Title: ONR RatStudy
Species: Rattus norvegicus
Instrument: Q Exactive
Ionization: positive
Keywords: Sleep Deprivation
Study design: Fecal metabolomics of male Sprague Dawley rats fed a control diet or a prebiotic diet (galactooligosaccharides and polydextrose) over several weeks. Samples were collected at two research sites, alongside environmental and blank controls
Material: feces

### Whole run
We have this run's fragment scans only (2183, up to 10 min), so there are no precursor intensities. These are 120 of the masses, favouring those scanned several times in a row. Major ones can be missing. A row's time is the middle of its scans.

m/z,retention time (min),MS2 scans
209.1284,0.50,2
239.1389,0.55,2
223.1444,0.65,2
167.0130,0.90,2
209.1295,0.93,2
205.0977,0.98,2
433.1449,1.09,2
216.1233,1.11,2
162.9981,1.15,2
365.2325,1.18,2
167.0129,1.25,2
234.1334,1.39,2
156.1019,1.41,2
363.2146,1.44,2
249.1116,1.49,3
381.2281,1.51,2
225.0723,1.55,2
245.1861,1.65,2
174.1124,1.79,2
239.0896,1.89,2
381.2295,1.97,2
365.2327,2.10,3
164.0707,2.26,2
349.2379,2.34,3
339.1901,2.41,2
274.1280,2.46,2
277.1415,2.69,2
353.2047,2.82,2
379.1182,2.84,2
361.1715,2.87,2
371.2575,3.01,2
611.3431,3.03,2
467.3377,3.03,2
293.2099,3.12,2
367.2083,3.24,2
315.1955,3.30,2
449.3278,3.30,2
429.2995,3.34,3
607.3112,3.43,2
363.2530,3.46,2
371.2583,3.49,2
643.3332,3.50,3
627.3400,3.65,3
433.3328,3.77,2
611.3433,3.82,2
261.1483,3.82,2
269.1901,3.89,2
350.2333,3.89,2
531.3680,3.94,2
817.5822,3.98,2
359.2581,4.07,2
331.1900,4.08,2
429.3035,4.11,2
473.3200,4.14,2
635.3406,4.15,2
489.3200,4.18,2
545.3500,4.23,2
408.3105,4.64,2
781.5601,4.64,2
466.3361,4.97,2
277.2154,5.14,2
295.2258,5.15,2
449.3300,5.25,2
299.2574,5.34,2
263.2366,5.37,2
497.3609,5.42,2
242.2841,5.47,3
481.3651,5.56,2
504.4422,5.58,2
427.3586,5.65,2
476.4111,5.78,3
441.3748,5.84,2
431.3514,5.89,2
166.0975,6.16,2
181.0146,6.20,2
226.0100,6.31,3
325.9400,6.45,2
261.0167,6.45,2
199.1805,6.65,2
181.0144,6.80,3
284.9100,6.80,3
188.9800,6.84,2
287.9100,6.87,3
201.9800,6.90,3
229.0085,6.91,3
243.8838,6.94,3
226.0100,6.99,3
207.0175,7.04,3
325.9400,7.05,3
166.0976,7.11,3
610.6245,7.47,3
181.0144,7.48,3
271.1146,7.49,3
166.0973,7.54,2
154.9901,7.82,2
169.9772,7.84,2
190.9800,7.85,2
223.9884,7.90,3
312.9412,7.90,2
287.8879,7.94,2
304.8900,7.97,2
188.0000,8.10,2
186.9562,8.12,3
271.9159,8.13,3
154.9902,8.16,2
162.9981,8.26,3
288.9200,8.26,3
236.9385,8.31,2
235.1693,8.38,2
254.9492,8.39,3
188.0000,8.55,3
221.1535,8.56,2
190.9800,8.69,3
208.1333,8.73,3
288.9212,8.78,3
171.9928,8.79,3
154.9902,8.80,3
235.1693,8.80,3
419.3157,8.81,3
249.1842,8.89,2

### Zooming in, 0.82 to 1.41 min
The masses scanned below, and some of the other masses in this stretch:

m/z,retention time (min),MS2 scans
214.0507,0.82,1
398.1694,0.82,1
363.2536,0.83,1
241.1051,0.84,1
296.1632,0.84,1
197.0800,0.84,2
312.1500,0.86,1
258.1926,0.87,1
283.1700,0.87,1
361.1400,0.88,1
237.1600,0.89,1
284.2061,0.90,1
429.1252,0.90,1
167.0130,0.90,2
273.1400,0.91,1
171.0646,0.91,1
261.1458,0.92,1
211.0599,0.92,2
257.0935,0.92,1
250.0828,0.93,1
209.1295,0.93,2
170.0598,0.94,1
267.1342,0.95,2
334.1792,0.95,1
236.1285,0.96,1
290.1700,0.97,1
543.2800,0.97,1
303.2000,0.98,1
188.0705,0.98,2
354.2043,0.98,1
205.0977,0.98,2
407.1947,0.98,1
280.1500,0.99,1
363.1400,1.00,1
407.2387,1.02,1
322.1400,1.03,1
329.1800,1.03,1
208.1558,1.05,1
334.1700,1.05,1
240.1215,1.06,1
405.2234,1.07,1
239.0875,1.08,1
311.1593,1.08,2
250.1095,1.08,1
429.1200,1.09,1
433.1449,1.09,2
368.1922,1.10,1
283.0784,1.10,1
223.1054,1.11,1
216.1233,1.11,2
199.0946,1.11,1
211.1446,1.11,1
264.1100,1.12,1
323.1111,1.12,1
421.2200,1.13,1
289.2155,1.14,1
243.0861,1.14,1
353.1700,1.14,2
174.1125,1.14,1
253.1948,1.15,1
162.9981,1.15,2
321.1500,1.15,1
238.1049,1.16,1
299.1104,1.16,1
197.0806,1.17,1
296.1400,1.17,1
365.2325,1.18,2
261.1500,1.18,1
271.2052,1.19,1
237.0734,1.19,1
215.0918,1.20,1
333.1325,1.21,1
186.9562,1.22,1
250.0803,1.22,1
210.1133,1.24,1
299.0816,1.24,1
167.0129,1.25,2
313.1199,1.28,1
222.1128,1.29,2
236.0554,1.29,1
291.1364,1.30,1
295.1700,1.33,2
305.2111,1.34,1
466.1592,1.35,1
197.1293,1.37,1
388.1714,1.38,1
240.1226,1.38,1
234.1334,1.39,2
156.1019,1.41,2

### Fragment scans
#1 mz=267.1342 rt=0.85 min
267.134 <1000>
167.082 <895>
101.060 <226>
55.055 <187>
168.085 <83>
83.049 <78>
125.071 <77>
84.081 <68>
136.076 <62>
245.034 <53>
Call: Best ion formula, uncertain: C13H19N2O4+. (p = 0.73).
Peaks:
m/z 55.055 C4H7+
m/z 83.049 C5H7O+
m/z 84.081 C5H10N+
m/z 101.060 C5H9O2+
m/z 125.071 C6H9N2O+
m/z 136.076 C8H10NO+
m/z 167.082 C8H11N2O2+
m/z 267.134 precursor

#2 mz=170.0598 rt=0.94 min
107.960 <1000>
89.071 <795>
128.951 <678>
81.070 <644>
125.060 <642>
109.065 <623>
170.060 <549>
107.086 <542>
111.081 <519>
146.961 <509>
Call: Best ion formula, uncertain: C11H8NO+. Another ion of the same compound would help confirm this. Some main peaks are unassigned, so the spectrum may be mixed.

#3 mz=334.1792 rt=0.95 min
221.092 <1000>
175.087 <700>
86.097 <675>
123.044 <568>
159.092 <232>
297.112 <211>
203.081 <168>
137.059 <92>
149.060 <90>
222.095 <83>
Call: Best ion formula, uncertain: C14H28N3O4S+. The call may need more than this one scan. (p = 0.61).
Peaks:
m/z 86.097 C5H12N+
m/z 123.044 C7H7O2+
m/z 137.059 C8H9O2+
m/z 149.060 C9H9O2+
m/z 159.092 C10H11N2+
m/z 175.087 C10H11N2O+

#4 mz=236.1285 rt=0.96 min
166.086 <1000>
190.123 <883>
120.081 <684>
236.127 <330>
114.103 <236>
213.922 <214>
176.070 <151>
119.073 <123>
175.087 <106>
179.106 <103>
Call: Ion C13H18NO3+, likely [M+H]+ of C13H17NO3; structure open. (p = 0.96). Likely class: Carboxylic acids and derivatives.
Peaks:
m/z 119.073 C8H9N+•
m/z 120.081 C8H10N+
m/z 166.086 C9H12NO2+
m/z 176.070 C10H10NO2+
m/z 179.106 C11H15O2+
m/z 190.123 C12H16NO+
m/z 236.127 precursor
Candidates for C13H17NO3 [M+H]+, with the chance of each:
2-(2-methylpropanoylamino)-3-phenylpropanoic acid, CC(C)C(=O)NC(Cc1ccccc1)C(=O)O (0.08)
CC(=O)C(C)NC(Cc1ccccc1)C(=O)O (in silico) (0.06)
Phe-C4:0, CCCC(=O)NC(Cc1ccccc1)C(=O)O (0.05)
other (0.81)

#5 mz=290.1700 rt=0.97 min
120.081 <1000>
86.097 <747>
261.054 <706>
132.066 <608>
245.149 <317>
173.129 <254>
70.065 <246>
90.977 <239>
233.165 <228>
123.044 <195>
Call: Best ion formula, uncertain: C12H24N3O5+. A better scan would help confirm this. (p = 0.72).
Peaks:
m/z 70.065 C4H8N+
m/z 86.097 C5H12N+
m/z 120.081 C8H10N+
m/z 123.044 C7H7O2+
m/z 132.066 C5H10NO3+
m/z 173.129 C8H17N2O2+
m/z 245.149 C11H21N2O4+

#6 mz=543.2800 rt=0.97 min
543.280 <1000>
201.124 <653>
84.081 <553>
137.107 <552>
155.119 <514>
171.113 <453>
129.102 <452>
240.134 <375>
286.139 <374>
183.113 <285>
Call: Fragments with one fitting formula: 155.119 C8H15N2O+, 137.107 C8H13N2+, 84.081 C5H10N+. Commonly read as 84.081 (lysine or pipecolate immonium), though other structures fit. No formula scored well. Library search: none.

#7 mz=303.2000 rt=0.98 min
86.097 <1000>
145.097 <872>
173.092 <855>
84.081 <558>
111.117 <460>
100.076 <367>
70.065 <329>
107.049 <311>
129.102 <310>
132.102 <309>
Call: Fragments with one fitting formula: 132.102 C6H14NO2+, 111.117 C8H15+, 86.097 C5H12N+, 84.081 C5H10N+, 70.065 C4H8N+. Commonly read as 86.097 (leucine or isoleucine immonium), 84.081 (lysine or pipecolate immonium), 70.065 (proline immonium), though other structures fit. No formula scored well. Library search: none.

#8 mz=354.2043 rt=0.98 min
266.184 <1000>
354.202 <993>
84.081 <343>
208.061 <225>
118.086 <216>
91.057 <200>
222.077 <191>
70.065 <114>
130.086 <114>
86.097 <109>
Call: Fragments with one fitting formula: 118.086 C5H12NO2+, 86.097 C5H12N+, 84.081 C5H10N+, 70.065 C4H8N+. Commonly read as 84.081 (lysine or pipecolate immonium), though other structures fit. No formula scored well. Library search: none.

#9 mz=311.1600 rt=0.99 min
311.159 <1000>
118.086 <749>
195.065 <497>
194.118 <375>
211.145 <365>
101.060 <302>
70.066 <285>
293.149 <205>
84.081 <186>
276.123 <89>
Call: Composition C15H23N2O5+; not identified further. (p = 0.99).
Peaks:
m/z 70.066 C4H8N+
m/z 84.081 C5H10N+
m/z 101.060 C5H9O2+
m/z 118.086 C5H12NO2+
m/z 194.118 C11H16NO2+
m/z 195.065 C10H11O4+
m/z 211.145 C11H19N2O2+
m/z 276.123 C15H18NO4+
m/z 293.149 C15H21N2O4+
m/z 311.159 precursor

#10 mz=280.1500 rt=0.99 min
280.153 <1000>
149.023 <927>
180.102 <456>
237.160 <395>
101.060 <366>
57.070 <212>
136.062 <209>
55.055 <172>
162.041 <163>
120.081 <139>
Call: Fragments with one fitting formula: 57.070 C4H9+, 55.055 C4H7+. No formula scored well. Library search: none.

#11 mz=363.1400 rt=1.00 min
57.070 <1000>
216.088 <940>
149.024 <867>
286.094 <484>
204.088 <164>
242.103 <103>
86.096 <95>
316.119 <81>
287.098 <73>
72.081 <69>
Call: Fragments with one fitting formula: 86.096 C5H12N+, 72.081 C4H10N+, 57.070 C4H9+. Tentative formulas, best first: C14H23N2O9+, score 0.44. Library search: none.

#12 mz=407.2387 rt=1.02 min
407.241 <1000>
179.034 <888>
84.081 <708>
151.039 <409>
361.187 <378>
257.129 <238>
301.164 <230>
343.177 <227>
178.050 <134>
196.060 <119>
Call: Fragments with one fitting formula: 84.081 C5H10N+. Commonly read as 84.081 (lysine or pipecolate immonium), though other structures fit. No formula scored well. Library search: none.

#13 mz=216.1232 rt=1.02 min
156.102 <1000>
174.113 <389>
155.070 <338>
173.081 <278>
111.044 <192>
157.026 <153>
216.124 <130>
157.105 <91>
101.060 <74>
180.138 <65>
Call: Ion C10H18NO4+, likely [M+H]+ of C10H17NO4; structure open. (p = 0.86).
Peaks:
m/z 101.060 C5H9O2+
m/z 111.044 C6H7O2+
m/z 155.070 C8H11O3+
m/z 156.102 C8H14NO2+
m/z 173.081 C8H13O4+
m/z 174.113 C8H16NO3+
m/z 216.124 precursor

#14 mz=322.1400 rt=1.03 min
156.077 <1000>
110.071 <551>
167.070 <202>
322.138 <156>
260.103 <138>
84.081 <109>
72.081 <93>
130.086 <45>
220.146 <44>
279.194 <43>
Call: Ion C15H20N3O5+, likely [M+H]+ of C15H19N3O5; structure open. (p = 0.98).
Peaks:
m/z 72.081 C4H10N+
m/z 84.081 C5H10N+
m/z 110.071 C5H8N3+
m/z 130.086 C6H12NO2+
m/z 156.077 C6H10N3O2+
m/z 167.070 C9H11O3+
m/z 260.103 C13H14N3O3+
m/z 322.138 precursor
Candidates for C15H19N3O5 [M+H]+, with the chance of each:
COc1cc(CNC(Cc2cnc[nH]2)C(=O)O)cc(OC)c1O (0.15)
other (0.85)

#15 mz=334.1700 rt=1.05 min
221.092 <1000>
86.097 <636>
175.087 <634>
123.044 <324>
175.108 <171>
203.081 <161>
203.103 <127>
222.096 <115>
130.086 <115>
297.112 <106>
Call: Fragments with one fitting formula: 86.097 C5H12N+. Commonly read as 86.097 (leucine or isoleucine immonium), though other structures fit. No formula scored well. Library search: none.

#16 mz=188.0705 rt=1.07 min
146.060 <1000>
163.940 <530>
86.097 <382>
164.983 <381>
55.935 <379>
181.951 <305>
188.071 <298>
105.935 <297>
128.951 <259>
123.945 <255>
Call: Best ion formula, uncertain: C11H10NO2+. Some main peaks are unassigned, so the spectrum may be mixed.

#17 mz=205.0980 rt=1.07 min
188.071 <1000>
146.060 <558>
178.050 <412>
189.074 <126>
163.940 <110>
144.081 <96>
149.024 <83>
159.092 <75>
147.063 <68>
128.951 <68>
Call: Composition C11H13N2O2+; not identified further. May be an in-source fragment. (p = 1.00).
Peaks:
m/z 144.081 C10H10N+
m/z 146.060 C9H8NO+
m/z 159.092 C10H11N2+
m/z 188.071 C11H10NO2+

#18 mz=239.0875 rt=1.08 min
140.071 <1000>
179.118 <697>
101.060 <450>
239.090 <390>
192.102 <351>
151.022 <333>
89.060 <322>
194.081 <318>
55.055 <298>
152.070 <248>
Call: Fragments with one fitting formula: 89.060 C4H9O2+, 55.055 C4H7+. Commonly read as 89.060 (polyethylene glycol unit), though other structures fit. No formula scored well. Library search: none.

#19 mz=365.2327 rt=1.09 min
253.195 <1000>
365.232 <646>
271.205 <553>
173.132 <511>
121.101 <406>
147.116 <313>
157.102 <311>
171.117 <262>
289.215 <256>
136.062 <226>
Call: Ion C21H33O5+, likely [M+H]+ of C21H32O5; structure open. (p = 0.93).
Peaks:
m/z 147.116 C11H15+
m/z 157.102 C12H13+
m/z 171.117 C13H15+
m/z 173.132 C13H17+
m/z 253.195 C19H25+
m/z 271.205 C19H27O+
m/z 289.215 C19H29O2+
m/z 365.232 precursor

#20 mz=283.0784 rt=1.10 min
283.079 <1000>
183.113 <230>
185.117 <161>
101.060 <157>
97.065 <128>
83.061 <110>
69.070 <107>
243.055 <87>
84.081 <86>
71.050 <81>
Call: Fragments with one fitting formula: 83.061 C4H7N2+, 71.050 C4H7O+, 69.070 C5H9+. No formula scored well. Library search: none.

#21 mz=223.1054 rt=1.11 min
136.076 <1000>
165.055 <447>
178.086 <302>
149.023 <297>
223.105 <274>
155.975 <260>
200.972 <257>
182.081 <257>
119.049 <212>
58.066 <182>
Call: Fragments with one fitting formula: 58.066 C3H8N+. No formula scored well. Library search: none.

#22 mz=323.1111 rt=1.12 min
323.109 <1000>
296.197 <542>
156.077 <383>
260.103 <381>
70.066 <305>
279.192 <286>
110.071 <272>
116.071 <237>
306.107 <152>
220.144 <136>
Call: Fragments with one fitting formula: 116.071 C5H10NO2+, 110.071 C5H8N3+, 70.066 C4H8N+. Commonly read as 110.071 (histidine immonium), 70.066 (proline immonium), though other structures fit. No formula scored well. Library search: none.

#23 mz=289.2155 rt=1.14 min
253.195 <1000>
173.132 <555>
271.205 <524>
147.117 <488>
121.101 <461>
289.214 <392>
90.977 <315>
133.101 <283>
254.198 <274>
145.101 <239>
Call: Level 4: C19H29O2+.
Peaks:
m/z 145.101 C11H13+
m/z 147.117 C11H15+
m/z 173.132 C13H17+
m/z 253.195 C19H25+
m/z 271.205 C19H27O+
m/z 289.214 precursor

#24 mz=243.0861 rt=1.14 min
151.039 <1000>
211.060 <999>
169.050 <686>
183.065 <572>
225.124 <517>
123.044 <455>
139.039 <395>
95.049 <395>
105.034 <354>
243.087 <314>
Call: Neutral losses: CH4O to 211.060, C2H4O2 to 183.065. No formula scored well. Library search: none.

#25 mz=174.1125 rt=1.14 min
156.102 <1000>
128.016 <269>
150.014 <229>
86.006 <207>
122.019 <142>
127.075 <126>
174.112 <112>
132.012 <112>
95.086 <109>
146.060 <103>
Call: Composition C8H16NO3+; not identified further. (p = 0.99).
Peaks:
m/z 95.086 C7H11+
m/z 127.075 C7H11O2+
m/z 156.102 C8H14NO2+
m/z 174.112 precursor

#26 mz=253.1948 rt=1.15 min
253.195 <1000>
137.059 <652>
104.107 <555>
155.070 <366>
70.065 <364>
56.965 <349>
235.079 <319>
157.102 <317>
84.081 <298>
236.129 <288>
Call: Fragments with one fitting formula: 157.102 C12H13+, 104.107 C5H14NO+. Commonly read as 104.107 (choline), though other structures fit. No formula scored well. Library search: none.

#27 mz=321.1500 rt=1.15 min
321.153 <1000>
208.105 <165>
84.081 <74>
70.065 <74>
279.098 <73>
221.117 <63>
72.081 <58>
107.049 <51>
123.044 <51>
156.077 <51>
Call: Fragments with one fitting formula: 156.077 C6H10N3O2+, 84.081 C5H10N+, 72.081 C4H10N+, 70.065 C4H8N+. Commonly read as 84.081 (lysine or pipecolate immonium), 70.065 (proline immonium), though other structures fit. No formula scored well. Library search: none.

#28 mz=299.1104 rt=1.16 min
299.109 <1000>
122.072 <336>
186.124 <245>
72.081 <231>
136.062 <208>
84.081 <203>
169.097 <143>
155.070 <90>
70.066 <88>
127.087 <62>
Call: Fragments with one fitting formula: 84.081 C5H10N+, 72.081 C4H10N+, 70.066 C4H8N+. Commonly read as 84.081 (lysine or pipecolate immonium), 70.066 (proline immonium), though other structures fit. No formula scored well. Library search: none.

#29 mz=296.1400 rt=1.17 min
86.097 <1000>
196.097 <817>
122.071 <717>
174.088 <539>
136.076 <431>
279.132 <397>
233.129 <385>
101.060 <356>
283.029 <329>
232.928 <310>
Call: Fragments with one fitting formula: 86.097 C5H12N+. Commonly read as 86.097 (leucine or isoleucine immonium), though other structures fit. No formula scored well. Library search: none.

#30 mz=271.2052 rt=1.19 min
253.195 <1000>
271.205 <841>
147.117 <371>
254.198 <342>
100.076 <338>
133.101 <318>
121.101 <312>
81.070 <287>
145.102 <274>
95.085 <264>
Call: Neutral losses: H2O to 253.195. Fragments with one fitting formula: 147.117 C11H15+, 145.102 C11H13+, 95.085 C7H11+, 81.070 C6H9+. No formula scored well. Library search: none.

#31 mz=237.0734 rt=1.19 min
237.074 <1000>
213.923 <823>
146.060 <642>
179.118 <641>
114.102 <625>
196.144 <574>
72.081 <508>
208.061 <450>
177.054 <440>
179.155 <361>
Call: Fragments with one fitting formula: 72.081 C4H10N+. No formula scored well. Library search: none.

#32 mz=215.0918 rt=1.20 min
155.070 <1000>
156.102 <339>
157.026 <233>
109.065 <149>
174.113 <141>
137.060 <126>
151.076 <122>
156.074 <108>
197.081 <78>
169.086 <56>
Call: Ion C10H15O5+, likely [M+H]+ of C10H14O5; structure open. (p = 0.89).
Peaks:
m/z 109.065 C7H9O+
m/z 137.060 C8H9O2+
m/z 151.076 C9H11O2+
m/z 155.070 C8H11O3+
m/z 169.086 C9H13O3+
m/z 197.081 C10H13O4+

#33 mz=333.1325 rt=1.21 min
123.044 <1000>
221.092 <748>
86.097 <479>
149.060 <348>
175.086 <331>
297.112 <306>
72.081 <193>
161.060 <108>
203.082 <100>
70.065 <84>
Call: Neutral losses: 2 H2O to 297.112. Fragments with one fitting formula: 86.097 C5H12N+, 72.081 C4H10N+, 70.065 C4H8N+. Commonly read as 86.097 (leucine or isoleucine immonium), though other structures fit. No formula scored well. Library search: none.

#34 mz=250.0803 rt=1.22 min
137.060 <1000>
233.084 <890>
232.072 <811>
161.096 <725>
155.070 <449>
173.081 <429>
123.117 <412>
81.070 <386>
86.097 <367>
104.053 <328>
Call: Composition C11H12N3O4+; not identified further.

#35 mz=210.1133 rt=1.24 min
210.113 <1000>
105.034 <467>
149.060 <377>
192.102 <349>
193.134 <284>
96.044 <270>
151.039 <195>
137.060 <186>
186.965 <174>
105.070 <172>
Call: Composition C11H16NO3+; not identified further. (p = 0.99).
Peaks:
m/z 96.044 C5H6NO+
m/z 105.034 C7H5O+
m/z 105.070 C8H9+
m/z 137.060 C8H9O2+
m/z 149.060 C9H9O2+
m/z 151.039 C8H7O3+
m/z 192.102 C11H14NO2+
m/z 210.113 precursor

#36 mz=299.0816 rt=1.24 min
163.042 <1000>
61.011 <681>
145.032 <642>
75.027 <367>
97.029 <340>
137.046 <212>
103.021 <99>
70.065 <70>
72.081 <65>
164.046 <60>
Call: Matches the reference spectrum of 5'-Methylthioinosine. Formula C11H14N4O4S, ion [M+H]+, structure CSCC1OC(n2cnc3c(=O)nc[nH]c32)C(O)C1O.
Peaks:
m/z 61.011 C2H5S+
m/z 75.027 C3H7S+
m/z 97.029 C5H5O2+
m/z 103.021 C4H7OS+
m/z 137.046 C5H5N4O+ (piece *n1cnc2c(=O)nc[nH]c21)
m/z 145.032 C6H9O2S+
m/z 163.042 C6H11O3S+ (piece *C1OC(CSC)C(O)C1O)

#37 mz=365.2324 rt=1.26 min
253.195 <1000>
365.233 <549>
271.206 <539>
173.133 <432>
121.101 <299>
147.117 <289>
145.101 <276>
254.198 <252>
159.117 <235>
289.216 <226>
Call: Ion C21H33O5+, likely [M+H]+ of C21H32O5; structure open. (p = 0.94).
Peaks:
m/z 145.101 C11H13+
m/z 147.117 C11H15+
m/z 159.117 C12H15+
m/z 173.133 C13H17+
m/z 253.195 C19H25+
m/z 271.206 C19H27O+
m/z 289.216 C19H29O2+
m/z 365.233 precursor

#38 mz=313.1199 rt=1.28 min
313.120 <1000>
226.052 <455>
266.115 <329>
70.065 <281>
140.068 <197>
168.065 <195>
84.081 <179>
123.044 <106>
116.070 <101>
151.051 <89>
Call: Fragments with one fitting formula: 116.070 C5H10NO2+, 84.081 C5H10N+, 70.065 C4H8N+. Commonly read as 84.081 (lysine or pipecolate immonium), 70.065 (proline immonium), though other structures fit. No formula scored well. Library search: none.

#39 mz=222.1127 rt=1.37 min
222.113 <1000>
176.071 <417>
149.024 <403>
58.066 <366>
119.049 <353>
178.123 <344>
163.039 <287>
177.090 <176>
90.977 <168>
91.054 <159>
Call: Ion C12H16NO3+, likely [M+H]+ of C12H15NO3; structure open. (p = 0.91).
Peaks:
m/z 58.066 C3H8N+
m/z 91.054 C7H7+
m/z 119.049 C8H7O+
m/z 149.024 C8H5O3+
m/z 163.039 C9H7O3+
m/z 176.071 C10H10NO2+
m/z 177.090 C11H13O2+
m/z 178.123 C11H16NO+
m/z 222.113 precursor

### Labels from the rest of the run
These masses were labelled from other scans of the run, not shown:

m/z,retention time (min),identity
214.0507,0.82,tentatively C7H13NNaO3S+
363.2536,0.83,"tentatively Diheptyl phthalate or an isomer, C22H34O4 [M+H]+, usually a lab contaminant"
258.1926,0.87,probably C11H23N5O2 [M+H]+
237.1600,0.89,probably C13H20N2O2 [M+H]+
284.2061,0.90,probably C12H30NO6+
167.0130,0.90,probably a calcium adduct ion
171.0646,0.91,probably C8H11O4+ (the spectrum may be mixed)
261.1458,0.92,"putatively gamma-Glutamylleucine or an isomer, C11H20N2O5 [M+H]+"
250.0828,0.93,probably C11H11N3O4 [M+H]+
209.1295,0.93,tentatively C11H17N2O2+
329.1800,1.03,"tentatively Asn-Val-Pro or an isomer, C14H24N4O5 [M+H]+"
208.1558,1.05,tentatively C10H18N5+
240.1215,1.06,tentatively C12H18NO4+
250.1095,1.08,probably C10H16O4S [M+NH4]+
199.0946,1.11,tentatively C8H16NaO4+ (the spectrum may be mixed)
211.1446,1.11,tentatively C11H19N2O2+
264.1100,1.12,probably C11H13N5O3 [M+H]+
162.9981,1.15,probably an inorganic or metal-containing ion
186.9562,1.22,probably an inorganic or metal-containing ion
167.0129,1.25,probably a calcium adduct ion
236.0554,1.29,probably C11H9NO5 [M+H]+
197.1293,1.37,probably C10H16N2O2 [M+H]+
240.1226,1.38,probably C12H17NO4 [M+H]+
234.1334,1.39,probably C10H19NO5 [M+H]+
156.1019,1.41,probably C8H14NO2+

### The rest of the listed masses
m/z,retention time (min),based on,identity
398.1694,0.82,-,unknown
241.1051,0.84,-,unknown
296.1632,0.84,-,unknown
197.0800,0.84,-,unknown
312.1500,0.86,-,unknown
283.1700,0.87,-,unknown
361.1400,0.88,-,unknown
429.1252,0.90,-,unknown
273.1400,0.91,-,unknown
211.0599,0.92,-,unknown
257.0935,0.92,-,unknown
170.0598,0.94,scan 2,tentatively C11H8NO+ (the spectrum may be mixed)
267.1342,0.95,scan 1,tentatively C13H19N2O4+
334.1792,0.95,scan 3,tentatively C14H28N3O4S+
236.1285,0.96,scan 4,probably C13H17NO3 [M+H]+
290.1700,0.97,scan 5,tentatively C12H24N3O5+
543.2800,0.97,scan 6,unknown
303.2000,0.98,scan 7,unknown
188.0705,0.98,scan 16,tentatively C11H10NO2+ (the spectrum may be mixed)
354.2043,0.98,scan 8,unknown
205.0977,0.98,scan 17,C11H13N2O2+
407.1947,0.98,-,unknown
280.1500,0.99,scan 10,unknown
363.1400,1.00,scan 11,unknown
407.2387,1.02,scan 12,unknown
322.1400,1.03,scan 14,probably C15H19N3O5 [M+H]+
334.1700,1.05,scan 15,unknown
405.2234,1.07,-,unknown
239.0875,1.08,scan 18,unknown
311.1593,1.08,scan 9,C15H23N2O5+
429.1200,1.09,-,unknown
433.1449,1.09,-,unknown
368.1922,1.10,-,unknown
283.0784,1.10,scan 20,unknown
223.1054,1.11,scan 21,unknown
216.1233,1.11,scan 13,probably C10H17NO4 [M+H]+
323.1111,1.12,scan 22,unknown
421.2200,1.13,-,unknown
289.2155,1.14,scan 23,C19H29O2+
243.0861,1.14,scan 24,unknown
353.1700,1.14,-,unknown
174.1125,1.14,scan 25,C8H16NO3+
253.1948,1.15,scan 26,unknown
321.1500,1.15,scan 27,unknown
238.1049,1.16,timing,probably [M+Na]+ of the molecule that gives 216.1233 (C10H17NO4)
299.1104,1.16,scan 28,unknown
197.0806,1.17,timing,probably [M+H-H2O]+ of the molecule that gives 215.0918 (C10H14O5)
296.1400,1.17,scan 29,unknown
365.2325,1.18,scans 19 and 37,probably C21H32O5 [M+H]+
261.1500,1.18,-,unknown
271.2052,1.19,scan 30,unknown
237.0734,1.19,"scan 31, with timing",probably [M+Na]+ of the molecule that gives 215.0918 (C10H14O5)
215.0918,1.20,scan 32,probably C10H14O5 [M+H]+
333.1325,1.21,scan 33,unknown
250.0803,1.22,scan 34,probably C11H12N3O4+
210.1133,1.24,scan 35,C11H16NO3+
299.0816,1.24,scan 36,"putatively 5'-Methylthioinosine, C11H14N4O4S [M+H]+"
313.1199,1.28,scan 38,unknown
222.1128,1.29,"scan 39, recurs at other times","probably C12H15NO3 [M+H]+ (perhaps background, or a peak's tail)"
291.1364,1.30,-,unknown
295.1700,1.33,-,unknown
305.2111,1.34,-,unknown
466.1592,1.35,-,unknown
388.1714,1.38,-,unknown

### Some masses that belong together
- At 1.11 min, 2 masses probably come from one molecule, C10H17NO4: 216.1233 [M+H]+ and 238.1049 [M+Na]+.
- At 1.20 min, 3 masses probably come from one molecule, C10H14O5: 215.0918 [M+H]+, 237.0734 [M+Na]+ and 197.0806 [M+H-H2O]+.